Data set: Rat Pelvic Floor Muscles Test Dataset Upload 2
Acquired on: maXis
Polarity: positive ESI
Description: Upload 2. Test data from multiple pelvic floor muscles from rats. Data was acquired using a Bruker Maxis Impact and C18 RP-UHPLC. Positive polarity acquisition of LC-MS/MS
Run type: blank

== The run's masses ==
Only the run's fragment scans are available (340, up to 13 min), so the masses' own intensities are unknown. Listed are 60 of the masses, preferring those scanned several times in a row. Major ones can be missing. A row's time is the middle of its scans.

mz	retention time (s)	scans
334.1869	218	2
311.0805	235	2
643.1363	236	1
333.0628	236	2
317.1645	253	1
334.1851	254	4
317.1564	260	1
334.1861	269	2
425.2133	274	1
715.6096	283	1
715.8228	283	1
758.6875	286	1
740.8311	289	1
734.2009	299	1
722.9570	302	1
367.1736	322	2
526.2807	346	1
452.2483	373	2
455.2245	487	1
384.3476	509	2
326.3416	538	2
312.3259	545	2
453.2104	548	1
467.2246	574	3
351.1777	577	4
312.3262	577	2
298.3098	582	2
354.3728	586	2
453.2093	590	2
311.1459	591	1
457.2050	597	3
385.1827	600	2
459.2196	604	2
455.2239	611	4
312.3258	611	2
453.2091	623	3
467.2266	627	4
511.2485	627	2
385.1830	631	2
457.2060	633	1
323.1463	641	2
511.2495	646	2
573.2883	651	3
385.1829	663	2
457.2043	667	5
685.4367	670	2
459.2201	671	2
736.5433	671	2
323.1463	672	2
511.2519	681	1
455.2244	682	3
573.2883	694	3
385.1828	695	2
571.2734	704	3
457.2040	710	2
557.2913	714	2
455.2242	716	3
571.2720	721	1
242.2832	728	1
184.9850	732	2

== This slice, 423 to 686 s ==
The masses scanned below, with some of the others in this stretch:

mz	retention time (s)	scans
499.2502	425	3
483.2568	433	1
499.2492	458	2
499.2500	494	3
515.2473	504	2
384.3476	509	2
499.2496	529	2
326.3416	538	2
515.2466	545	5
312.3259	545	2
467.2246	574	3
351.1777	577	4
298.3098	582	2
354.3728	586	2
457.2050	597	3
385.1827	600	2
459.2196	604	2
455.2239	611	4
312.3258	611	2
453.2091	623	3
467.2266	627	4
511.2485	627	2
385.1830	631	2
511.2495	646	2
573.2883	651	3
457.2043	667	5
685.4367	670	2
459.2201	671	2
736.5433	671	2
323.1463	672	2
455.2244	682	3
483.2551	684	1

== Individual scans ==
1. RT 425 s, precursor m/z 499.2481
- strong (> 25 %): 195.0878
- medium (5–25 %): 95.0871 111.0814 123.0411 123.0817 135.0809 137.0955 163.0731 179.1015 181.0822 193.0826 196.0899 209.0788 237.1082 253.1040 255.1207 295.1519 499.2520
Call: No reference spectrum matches. Formula: undetermined. By mass alone: 137.0955 C9H13O+.

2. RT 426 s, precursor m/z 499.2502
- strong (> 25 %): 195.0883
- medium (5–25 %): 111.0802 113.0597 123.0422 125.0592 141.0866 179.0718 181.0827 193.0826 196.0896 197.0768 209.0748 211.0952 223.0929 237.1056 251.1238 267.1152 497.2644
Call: Tentative composition C23H40NaO10+. Much of the strong signal is not assigned to this ion.

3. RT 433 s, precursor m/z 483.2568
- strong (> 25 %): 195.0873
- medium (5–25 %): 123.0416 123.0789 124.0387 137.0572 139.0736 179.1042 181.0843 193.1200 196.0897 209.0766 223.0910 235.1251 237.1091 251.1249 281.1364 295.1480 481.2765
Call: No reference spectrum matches. Formula: undetermined. By mass alone: 124.0387 C6H6NO2+.

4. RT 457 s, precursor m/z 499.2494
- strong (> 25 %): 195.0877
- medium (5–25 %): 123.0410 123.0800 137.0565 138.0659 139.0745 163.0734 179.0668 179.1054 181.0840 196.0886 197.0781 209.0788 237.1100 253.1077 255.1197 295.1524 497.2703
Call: Tentative composition C23H40NaO10+.

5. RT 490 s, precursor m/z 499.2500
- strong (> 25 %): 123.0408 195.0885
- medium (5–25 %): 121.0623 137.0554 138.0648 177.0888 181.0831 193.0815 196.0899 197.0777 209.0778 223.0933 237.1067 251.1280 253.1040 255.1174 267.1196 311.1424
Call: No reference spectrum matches. Formula: undetermined.

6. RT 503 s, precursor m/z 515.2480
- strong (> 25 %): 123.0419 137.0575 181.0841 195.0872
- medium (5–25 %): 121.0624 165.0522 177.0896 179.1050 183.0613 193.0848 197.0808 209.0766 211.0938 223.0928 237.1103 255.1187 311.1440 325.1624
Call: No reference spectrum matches. Formula: undetermined.

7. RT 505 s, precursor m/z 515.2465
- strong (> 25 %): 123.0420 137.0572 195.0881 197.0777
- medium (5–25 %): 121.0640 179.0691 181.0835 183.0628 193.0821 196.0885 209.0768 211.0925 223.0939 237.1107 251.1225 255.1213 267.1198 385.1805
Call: Tentative composition C21H35N6O9+. This spectrum alone may not be enough to confirm it. (p = 0.59).
Annotated peaks:
251.1225: C9H19N2O6+

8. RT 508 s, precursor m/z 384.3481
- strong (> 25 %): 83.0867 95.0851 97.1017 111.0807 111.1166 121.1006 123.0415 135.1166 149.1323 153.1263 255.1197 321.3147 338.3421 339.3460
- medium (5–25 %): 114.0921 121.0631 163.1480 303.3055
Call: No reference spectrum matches. Formula: undetermined. Neutral losses: CH2O2 to 338.3421. By mass alone: 163.1480 C12H19+, 149.1323 C11H17+, 135.1166 C10H15+, 121.1006 C9H13+, 111.1166 C8H15+, 111.0807 C7H11O+, 95.0851 C7H11+.

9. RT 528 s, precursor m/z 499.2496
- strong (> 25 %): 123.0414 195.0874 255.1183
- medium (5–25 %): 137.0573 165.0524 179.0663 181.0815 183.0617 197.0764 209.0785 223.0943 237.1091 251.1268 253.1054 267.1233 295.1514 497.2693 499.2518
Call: Tentative composition C23H40NaO10+.

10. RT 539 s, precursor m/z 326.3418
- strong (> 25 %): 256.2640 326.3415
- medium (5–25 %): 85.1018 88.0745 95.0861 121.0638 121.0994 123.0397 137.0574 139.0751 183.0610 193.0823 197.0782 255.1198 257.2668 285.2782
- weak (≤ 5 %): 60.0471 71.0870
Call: [M+H]+ of C21H43NO; a weak lead is amylamine-C16:0, CCCCCCCCCCCCCCCC(=O)NCCCCC or something close to it. A better scan would help confirm this. (p = 0.55).
Candidates for C21H43NO [M+H]+, with the chance of each:
amylamine-C16:0, CCCCCCCCCCCCCCCC(=O)NCCCCC, p=0.12
N-(3-methylbutyl)hexadecanamide, CCCCCCCCCCCCCCCC(=O)NCCC(C)C, p=0.04
other, p=0.84
Annotated peaks:
326.3415: C21H44NO+ (precursor)
256.2640: C16H34NO+
95.0861: C7H11+
85.1018: C6H13+

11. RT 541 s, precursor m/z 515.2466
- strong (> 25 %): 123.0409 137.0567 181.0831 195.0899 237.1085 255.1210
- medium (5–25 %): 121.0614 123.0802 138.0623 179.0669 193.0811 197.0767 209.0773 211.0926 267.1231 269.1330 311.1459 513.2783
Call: Tentative composition C21H35N6O9+. This spectrum alone may not be enough to confirm it. (p = 0.57).
Annotated peaks:
311.1459: C12H19N6O4+

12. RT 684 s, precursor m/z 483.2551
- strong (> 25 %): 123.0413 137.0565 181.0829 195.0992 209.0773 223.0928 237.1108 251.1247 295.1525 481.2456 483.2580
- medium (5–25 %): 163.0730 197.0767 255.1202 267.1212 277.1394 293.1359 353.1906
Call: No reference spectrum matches. Formula: undetermined.

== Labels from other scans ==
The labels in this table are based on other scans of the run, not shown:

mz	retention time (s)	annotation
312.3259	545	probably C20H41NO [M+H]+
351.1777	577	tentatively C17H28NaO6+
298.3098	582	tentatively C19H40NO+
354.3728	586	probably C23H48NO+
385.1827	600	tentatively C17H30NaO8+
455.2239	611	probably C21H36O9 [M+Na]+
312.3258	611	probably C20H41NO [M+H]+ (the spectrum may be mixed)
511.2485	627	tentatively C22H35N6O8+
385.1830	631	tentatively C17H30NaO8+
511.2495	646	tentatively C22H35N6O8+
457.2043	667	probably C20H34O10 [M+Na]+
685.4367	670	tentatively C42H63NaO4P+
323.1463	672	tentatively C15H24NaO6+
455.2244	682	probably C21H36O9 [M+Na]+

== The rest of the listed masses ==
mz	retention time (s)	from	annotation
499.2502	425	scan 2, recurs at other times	tentatively C23H40NaO10+ (the spectrum may be mixed) (perhaps background, or a peak's tail)
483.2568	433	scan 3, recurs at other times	unknown (perhaps background, or a peak's tail)
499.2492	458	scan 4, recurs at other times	tentatively C23H40NaO10+ (perhaps background, or a peak's tail)
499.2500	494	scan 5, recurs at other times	unknown (perhaps background, or a peak's tail)
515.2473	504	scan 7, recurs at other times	tentatively C21H35N6O9+ (perhaps background, or a peak's tail)
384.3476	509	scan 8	unknown
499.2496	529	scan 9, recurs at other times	tentatively C23H40NaO10+ (perhaps background, or a peak's tail)
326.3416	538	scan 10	tentatively amylamine-C16:0 or an isomer, C21H43NO [M+H]+, usually a lab contaminant
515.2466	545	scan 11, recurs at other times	tentatively C21H35N6O9+ (perhaps background, or a peak's tail)
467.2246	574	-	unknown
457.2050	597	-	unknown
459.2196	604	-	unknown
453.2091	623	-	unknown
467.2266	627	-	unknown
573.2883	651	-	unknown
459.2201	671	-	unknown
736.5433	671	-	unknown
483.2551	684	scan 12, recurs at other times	unknown (perhaps background, or a peak's tail)